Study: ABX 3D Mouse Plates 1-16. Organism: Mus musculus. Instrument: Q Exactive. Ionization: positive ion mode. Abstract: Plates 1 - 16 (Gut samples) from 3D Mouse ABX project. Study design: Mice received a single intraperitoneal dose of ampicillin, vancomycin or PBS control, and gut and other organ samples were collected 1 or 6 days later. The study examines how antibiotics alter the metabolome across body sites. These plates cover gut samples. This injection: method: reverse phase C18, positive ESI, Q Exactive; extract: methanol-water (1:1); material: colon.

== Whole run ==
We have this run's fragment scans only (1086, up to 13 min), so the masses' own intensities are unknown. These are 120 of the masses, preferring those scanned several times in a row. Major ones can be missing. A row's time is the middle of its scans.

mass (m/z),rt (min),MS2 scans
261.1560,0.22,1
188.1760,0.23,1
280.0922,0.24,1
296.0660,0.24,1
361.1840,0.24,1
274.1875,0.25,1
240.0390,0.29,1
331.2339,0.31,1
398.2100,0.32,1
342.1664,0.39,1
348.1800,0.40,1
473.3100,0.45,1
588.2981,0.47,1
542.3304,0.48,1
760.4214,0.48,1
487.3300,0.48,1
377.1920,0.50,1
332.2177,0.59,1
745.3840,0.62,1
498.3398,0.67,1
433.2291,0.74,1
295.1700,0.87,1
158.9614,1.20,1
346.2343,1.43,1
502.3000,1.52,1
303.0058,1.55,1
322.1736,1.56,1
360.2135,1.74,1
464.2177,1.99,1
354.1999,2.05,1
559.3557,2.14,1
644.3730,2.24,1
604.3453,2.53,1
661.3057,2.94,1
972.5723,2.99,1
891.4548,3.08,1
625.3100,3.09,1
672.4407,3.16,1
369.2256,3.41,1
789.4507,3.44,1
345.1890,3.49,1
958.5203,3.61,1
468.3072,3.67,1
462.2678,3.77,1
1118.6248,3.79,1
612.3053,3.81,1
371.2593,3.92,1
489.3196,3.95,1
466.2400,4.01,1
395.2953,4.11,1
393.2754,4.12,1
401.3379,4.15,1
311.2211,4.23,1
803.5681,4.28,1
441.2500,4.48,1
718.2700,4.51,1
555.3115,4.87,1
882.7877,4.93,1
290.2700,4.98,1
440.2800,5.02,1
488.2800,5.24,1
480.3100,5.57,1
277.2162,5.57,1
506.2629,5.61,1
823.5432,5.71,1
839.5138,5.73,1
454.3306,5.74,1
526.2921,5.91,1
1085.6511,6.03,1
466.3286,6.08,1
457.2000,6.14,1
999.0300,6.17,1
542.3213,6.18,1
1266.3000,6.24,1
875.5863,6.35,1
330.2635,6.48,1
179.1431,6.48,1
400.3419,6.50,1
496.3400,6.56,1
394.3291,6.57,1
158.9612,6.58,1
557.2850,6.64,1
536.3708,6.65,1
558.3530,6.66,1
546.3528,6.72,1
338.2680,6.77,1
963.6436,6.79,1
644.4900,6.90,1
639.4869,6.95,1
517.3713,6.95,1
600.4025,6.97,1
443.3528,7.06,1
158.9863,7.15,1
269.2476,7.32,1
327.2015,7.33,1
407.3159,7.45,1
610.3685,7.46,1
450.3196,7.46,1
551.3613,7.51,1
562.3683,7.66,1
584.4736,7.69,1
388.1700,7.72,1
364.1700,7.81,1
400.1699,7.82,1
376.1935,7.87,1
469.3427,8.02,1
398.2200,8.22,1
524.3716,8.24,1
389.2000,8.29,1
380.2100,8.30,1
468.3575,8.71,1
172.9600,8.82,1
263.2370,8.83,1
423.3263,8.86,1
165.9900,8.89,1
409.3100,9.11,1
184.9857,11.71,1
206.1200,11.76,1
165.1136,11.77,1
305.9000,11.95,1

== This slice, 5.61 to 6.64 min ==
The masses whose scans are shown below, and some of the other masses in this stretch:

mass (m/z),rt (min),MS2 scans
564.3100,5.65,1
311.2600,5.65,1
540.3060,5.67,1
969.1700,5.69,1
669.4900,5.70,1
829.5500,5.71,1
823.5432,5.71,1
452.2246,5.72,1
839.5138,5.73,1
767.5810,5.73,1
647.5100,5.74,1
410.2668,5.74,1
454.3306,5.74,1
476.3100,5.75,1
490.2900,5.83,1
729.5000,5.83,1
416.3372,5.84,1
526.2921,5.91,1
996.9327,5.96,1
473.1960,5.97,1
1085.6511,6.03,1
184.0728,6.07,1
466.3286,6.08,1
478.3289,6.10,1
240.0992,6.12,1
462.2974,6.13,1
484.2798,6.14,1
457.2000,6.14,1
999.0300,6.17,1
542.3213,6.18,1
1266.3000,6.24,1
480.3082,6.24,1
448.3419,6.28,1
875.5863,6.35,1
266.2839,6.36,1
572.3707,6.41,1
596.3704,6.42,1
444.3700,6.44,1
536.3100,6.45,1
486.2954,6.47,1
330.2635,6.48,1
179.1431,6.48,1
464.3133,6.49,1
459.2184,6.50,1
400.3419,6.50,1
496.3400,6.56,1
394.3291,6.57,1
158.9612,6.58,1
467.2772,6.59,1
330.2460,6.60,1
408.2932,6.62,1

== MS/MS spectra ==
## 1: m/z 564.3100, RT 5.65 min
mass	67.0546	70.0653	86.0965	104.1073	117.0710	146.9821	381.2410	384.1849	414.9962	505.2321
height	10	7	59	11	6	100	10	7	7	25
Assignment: Low-mass fragments fit 104.1073 C5H14NO+, 86.0965 C5H12N+, 70.0653 C4H8N+, 67.0546 C5H7+. Commonly read as 86.0965 (leucine or isoleucine immonium), though other structures fit.

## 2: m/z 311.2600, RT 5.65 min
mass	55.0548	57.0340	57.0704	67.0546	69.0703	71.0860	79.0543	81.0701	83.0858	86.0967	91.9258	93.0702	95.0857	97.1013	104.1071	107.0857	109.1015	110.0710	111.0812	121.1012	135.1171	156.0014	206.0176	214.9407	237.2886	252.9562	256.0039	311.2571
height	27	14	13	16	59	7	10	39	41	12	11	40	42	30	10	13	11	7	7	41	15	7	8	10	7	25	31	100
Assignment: Low-mass fragments fit 135.1171 C10H15+, 121.1012 C9H13+, 111.0812 C7H11O+, 110.0710 C5H8N3+, 109.1015 C8H13+, 107.0857 C8H11+, 104.1071 C5H14NO+, 97.1013 C7H13+, 95.0857 C7H11+, 93.0702 C7H9+, 86.0967 C5H12N+, 83.0858 C6H11+, 81.0701 C6H9+, 79.0543 C6H7+, 71.0860 C5H11+, 69.0703 C5H9+, 67.0546 C5H7+, 57.0704 C4H9+, 57.0340 C3H5O+, 55.0548 C4H7+. Commonly read as 104.1071 (choline), 86.0967 (leucine or isoleucine immonium), though other structures fit.

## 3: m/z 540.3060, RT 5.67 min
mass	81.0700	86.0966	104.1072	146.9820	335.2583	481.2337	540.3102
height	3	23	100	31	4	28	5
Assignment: C26H48NNaO7P+; most likely C26H48NO7P as [M+Na]+. No structure assigned. Confidence 0.98.
Assigned peaks:
  86.0966 = C5H12N+
  104.1072 = C5H14NO+
  146.9820 = C2H5NaO4P+
  481.2337 = C23H39NaO7P+ (loss of C3H9N)
  540.3102 = precursor

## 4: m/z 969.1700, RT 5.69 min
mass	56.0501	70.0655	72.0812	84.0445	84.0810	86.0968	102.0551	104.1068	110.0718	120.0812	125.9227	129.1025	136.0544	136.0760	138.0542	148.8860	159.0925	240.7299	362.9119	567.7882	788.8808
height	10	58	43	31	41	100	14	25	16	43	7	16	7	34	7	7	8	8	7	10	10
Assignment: Low-mass fragments fit 159.0925 C10H11N2+, 136.0760 C8H10NO+, 129.1025 C6H13N2O+, 120.0812 C8H10N+, 104.1068 C5H14NO+, 102.0551 C4H8NO2+, 86.0968 C5H12N+, 84.0810 C5H10N+, 84.0445 C4H6NO+, 72.0812 C4H10N+, 70.0655 C4H8N+, 56.0501 C3H6N+. Commonly read as 136.0760 (tyrosine immonium), 120.0812 (phenylalanine immonium), 104.1068 (choline), though other structures fit.

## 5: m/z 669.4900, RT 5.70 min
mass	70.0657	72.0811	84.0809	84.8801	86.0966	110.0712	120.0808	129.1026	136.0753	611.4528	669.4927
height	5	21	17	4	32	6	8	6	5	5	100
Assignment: Formula candidates: C34H65N6O7+ 0.14. Low-mass fragments fit 129.1026 C6H13N2O+, 120.0808 C8H10N+, 110.0712 C5H8N3+, 86.0966 C5H12N+, 84.0809 C5H10N+, 72.0811 C4H10N+, 70.0657 C4H8N+. Commonly read as 120.0808 (phenylalanine immonium), 110.0712 (histidine immonium), 86.0966 (leucine or isoleucine immonium), though other structures fit.

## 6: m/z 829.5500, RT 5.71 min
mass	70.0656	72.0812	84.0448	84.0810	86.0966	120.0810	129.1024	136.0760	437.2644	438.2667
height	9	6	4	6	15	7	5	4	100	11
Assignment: Low-mass fragments fit 120.0810 C8H10N+, 86.0966 C5H12N+, 84.0810 C5H10N+, 72.0812 C4H10N+, 70.0656 C4H8N+.

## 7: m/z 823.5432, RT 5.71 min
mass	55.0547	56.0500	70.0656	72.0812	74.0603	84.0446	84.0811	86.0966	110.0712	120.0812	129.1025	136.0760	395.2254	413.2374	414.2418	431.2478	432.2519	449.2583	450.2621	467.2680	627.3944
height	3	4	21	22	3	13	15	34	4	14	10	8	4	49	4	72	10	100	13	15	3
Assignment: Low-mass fragments fit 136.0760 C8H10NO+, 129.1025 C6H13N2O+, 120.0812 C8H10N+, 86.0966 C5H12N+, 84.0811 C5H10N+, 84.0446 C4H6NO+, 72.0812 C4H10N+, 70.0656 C4H8N+. Commonly read as 86.0966 (leucine or isoleucine immonium), 70.0656 (proline immonium), though other structures fit.

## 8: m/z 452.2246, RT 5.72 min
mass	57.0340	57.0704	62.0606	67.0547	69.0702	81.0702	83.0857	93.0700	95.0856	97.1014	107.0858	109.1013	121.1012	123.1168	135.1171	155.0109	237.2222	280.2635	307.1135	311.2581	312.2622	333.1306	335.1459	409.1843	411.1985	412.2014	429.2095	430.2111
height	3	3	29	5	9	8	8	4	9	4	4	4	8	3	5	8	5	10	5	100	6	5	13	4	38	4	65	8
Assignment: Low-mass fragments fit 135.1171 C10H15+, 121.1012 C9H13+, 95.0856 C7H11+, 83.0857 C6H11+, 81.0702 C6H9+, 69.0702 C5H9+, 62.0606 C2H8NO+.

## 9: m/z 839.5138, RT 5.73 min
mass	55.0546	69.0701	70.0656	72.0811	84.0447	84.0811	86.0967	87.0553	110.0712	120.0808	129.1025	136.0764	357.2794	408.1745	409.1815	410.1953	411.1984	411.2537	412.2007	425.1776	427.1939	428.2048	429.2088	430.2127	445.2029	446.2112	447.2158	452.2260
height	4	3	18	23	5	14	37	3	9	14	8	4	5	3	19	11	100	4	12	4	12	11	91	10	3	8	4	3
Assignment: Low-mass fragments fit 129.1025 C6H13N2O+, 120.0808 C8H10N+, 110.0712 C5H8N3+, 86.0967 C5H12N+, 84.0811 C5H10N+, 84.0447 C4H6NO+, 72.0811 C4H10N+, 70.0656 C4H8N+. Commonly read as 86.0967 (leucine or isoleucine immonium), 70.0656 (proline immonium), though other structures fit.

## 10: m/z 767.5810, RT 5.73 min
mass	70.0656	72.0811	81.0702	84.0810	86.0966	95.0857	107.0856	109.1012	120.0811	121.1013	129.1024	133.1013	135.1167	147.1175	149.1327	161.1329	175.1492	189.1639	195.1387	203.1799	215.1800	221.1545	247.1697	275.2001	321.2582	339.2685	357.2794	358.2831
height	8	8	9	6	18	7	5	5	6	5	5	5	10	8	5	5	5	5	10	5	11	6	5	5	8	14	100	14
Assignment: Low-mass fragments fit 149.1327 C11H17+, 147.1175 C11H15+, 135.1167 C10H15+, 129.1024 C6H13N2O+, 121.1013 C9H13+, 120.0811 C8H10N+, 109.1012 C8H13+, 95.0857 C7H11+, 86.0966 C5H12N+, 84.0810 C5H10N+, 81.0702 C6H9+, 72.0811 C4H10N+, 70.0656 C4H8N+. Commonly read as 86.0966 (leucine or isoleucine immonium), though other structures fit.

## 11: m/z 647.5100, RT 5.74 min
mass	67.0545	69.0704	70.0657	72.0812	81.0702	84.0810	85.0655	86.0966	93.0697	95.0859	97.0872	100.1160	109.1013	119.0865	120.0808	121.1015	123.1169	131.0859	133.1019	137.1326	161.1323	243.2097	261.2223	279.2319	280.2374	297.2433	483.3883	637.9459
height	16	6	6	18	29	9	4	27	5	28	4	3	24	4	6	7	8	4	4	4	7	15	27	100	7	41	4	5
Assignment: Formula candidates: C37H67N4O5+ 0.15. Low-mass fragments fit 161.1323 C12H17+, 123.1169 C9H15+, 121.1015 C9H13+, 120.0808 C8H10N+, 109.1013 C8H13+, 95.0859 C7H11+, 93.0697 C7H9+, 86.0966 C5H12N+, 84.0810 C5H10N+, 81.0702 C6H9+, 72.0812 C4H10N+, 70.0657 C4H8N+, 69.0704 C5H9+, 67.0545 C5H7+. Commonly read as 86.0966 (leucine or isoleucine immonium), though other structures fit.

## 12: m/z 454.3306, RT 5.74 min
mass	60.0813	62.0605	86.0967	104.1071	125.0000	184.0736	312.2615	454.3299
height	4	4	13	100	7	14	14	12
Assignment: Likely the lipid LPC O-14:0 (C22H48NO6P, [M+H]+). Confidence 0.79.
Assigned peaks:
  60.0813 = C3H10N+
  62.0605 = C2H8NO+
  86.0967 = C5H12N+
  104.1071 = C5H14NO+
  125.0000 = C2H6O4P+
  184.0736 = C5H15NO4P+
  454.3299 = precursor

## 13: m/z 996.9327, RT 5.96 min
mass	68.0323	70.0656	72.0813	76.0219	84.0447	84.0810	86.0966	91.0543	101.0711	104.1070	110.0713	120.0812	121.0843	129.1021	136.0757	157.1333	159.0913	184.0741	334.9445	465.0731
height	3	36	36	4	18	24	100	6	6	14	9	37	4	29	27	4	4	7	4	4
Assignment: Low-mass fragments fit 136.0757 C8H10NO+, 120.0812 C8H10N+, 110.0713 C5H8N3+, 104.1070 C5H14NO+, 101.0711 C4H9N2O+, 91.0543 C7H7+, 86.0966 C5H12N+, 84.0810 C5H10N+, 84.0447 C4H6NO+, 72.0813 C4H10N+, 70.0656 C4H8N+. Commonly read as 136.0757 (tyrosine immonium), 120.0812 (phenylalanine immonium), 84.0810 (lysine or pipecolate immonium), though other structures fit.

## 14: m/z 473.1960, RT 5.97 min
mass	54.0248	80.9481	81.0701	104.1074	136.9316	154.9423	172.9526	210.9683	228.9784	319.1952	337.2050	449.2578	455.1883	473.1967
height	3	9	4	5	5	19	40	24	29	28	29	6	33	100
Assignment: Low-mass fragments fit 104.1074 C5H14NO+, 81.0701 C6H9+.

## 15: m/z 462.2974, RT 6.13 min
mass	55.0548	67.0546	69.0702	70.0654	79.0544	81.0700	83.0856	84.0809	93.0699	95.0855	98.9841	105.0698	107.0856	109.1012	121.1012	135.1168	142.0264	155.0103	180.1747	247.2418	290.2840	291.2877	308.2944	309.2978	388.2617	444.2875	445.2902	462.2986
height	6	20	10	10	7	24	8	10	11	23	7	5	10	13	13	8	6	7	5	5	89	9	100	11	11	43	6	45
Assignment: Likely the lipid LPE O-18:3 (C23H44NO6P, [M+H]+). Confidence 0.85.
Assigned peaks:
  55.0548 = C4H7+
  67.0546 = C5H7+
  69.0702 = C5H9+
  70.0654 = C4H8N+
  79.0544 = C6H7+
  81.0700 = C6H9+
  83.0856 = C6H11+
  84.0809 = C5H10N+
  93.0699 = C7H9+
  95.0855 = C7H11+
  98.9841 = H4O4P+
  105.0698 = C8H9+
  107.0856 = C8H11+
  109.1012 = C8H13+
  121.1012 = C9H13+
  135.1168 = C10H15+
  142.0264 = C2H9NO4P+
  155.0103 = C3H8O5P+
  180.1747 = C12H22N+
  247.2418 = C18H31+
  290.2840 = C20H36N+ (loss of C3H9O6P)
  308.2944 = C20H38NO+ (loss of C3H7O5P)
  388.2617 = C20H39NO4P+ (loss of C3H6O2)
  444.2875 = C23H43NO5P+ (loss of H2O)
  462.2986 = precursor

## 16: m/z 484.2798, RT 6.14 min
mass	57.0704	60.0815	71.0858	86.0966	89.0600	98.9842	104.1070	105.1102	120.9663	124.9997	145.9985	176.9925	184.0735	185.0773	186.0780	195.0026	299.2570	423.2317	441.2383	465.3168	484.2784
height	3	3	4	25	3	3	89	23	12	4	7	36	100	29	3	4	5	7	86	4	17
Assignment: Comes out with scan 15, and together they fit one molecule, C23H44NO6P, as [M+H]+ there and [M+Na]+ here. So this ion is probably C23H44NNaO6P+.
Assigned peaks:
  86.0966 = C5H12N+
  104.1070 = C5H14NO+
  145.9985 = C2H6NNaO3P+
  176.9925 = C3H7NaO5P+
  195.0026 = C3H9NaO6P+
  441.2383 = C21H39NaO6P+ (loss of C2H5N)
  484.2784 = precursor

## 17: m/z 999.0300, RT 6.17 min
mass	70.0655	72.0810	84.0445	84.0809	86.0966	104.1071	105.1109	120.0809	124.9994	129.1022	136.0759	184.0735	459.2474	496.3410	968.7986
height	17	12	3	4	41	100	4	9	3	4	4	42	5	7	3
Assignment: Low-mass fragments fit 120.0809 C8H10N+, 104.1071 C5H14NO+, 86.0966 C5H12N+, 72.0810 C4H10N+, 70.0655 C4H8N+. Commonly read as 104.1071 (choline), 70.0655 (proline immonium), though other structures fit.

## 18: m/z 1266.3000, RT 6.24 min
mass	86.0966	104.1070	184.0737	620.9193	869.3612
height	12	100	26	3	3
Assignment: Low-mass fragments fit 104.1070 C5H14NO+, 86.0966 C5H12N+. Commonly read as 104.1070 (choline), though other structures fit.

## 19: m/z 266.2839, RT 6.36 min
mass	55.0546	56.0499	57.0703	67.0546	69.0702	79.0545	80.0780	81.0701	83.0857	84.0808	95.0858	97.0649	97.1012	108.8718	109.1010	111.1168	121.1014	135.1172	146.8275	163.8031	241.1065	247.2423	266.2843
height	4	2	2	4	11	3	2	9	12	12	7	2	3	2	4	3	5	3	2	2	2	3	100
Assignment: The ion is C18H36N+. May be an in-source fragment. Confidence 1.00.
Assigned peaks:
  55.0546 = C4H7+
  56.0499 = C3H6N+
  57.0703 = C4H9+
  67.0546 = C5H7+ (loss of C13H29N)
  69.0702 = C5H9+ (loss of C13H27N)
  79.0545 = C6H7+
  81.0701 = C6H9+ (loss of C12H27N)
  83.0857 = C6H11+ (loss of C12H25N)
  84.0808 = C5H10N+ (loss of C13H26)
  95.0858 = C7H11+ (loss of C11H25N)
  97.1012 = C7H13+ (loss of C11H23N)
  109.1010 = C8H13+ (loss of C10H23N)
  111.1168 = C8H15+ (loss of C10H21N)
  121.1014 = C9H13+
  135.1172 = C10H15+
  266.2843 = precursor

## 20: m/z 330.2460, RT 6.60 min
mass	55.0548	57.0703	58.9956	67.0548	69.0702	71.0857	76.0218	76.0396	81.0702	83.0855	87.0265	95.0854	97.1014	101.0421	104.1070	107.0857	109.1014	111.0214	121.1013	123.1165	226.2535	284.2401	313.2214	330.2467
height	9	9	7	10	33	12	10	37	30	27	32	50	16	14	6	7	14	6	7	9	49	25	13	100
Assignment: C18H36NO2S+; most likely C18H35NO2S as [M+H]+. No structure assigned. Confidence 0.91. Class: Carboxylic acids and derivatives.
Ranked candidates for C18H35NO2S [M+H]+:
  CCCCCCCCCCCCCCC1NC(C(=O)O)CS1 (in silico): 0.21
  something else: 0.79
Assigned peaks:
  55.0548 = C4H7+
  57.0703 = C4H9+
  58.9956 = C2H3S+
  67.0548 = C5H7+
  69.0702 = C5H9+
  71.0857 = C5H11+
  76.0218 = C2H6NS+
  76.0396 = C2H6NO2+
  81.0702 = C6H9+
  83.0855 = C6H11+
  87.0265 = C4H7S+
  95.0854 = C7H11+
  97.1014 = C7H13+
  101.0421 = C5H9S+
  104.1070 = C5H14NO+
  107.0857 = C8H11+
  109.1014 = C8H13+
  121.1013 = C9H13+
  123.1165 = C9H15+
  226.2535 = C15H32N+ (loss of C3H4O2S)
  284.2401 = C17H34NS+ (loss of CH2O2)
  330.2467 = precursor

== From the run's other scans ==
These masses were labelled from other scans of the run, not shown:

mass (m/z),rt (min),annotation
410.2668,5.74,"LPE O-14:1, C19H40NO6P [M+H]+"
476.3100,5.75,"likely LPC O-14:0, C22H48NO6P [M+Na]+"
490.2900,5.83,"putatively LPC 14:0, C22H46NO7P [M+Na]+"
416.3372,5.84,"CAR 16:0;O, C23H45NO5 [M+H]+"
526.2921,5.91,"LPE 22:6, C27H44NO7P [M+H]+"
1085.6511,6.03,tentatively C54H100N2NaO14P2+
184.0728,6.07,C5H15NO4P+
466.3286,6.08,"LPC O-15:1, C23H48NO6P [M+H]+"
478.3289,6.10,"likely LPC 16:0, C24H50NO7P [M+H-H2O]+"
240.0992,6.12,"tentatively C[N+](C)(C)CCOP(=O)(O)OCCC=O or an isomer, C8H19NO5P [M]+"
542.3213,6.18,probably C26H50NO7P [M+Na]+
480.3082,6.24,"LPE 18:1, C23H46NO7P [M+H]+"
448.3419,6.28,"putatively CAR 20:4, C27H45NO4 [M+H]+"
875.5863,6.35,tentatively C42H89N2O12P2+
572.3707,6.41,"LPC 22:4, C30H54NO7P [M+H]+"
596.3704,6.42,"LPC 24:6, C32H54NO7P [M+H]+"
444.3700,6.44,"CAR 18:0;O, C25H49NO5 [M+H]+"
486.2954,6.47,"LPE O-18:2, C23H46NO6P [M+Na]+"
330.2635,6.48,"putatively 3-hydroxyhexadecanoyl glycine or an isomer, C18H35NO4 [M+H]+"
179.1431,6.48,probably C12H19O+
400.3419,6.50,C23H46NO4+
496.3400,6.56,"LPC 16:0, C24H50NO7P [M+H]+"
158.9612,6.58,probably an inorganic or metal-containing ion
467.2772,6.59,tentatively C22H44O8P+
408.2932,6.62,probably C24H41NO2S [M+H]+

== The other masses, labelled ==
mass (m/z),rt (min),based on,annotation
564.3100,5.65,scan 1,unlabelled
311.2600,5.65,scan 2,unlabelled
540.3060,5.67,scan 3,probably C26H48NO7P [M+Na]+
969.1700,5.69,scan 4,unlabelled
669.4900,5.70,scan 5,unlabelled
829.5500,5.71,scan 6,unlabelled
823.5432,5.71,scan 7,unlabelled
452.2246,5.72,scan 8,unlabelled
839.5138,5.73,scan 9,unlabelled
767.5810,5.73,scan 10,unlabelled
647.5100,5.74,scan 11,unlabelled
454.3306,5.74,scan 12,"likely LPC O-14:0, C22H48NO6P [M+H]+"
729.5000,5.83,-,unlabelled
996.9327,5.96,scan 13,unlabelled
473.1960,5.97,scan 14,unlabelled
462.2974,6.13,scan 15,"likely LPE O-18:3, C23H44NO6P [M+H]+"
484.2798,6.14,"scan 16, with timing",probably [M+Na]+ of the molecule that gives 462.2974 (likely LPE O-18:3)
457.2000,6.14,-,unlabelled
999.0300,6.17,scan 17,unlabelled
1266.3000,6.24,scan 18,unlabelled
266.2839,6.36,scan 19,C18H36N+
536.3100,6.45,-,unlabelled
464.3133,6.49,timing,probably [M+H]+ of the molecule that gives 486.2954 (LPE O-18:2)
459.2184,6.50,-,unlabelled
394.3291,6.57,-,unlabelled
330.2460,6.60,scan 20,probably C18H35NO2S [M+H]+

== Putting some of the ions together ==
- At 6.13 min, 2 masses probably come from one molecule, likely LPE O-18:3 (C23H44NO6P): 462.2974 [M+H]+ and 484.2798 [M+Na]+.
- At 6.47 min, 2 masses probably come from one molecule, LPE O-18:2 (C23H46NO6P): 486.2954 [M+Na]+ and 464.3133 [M+H]+.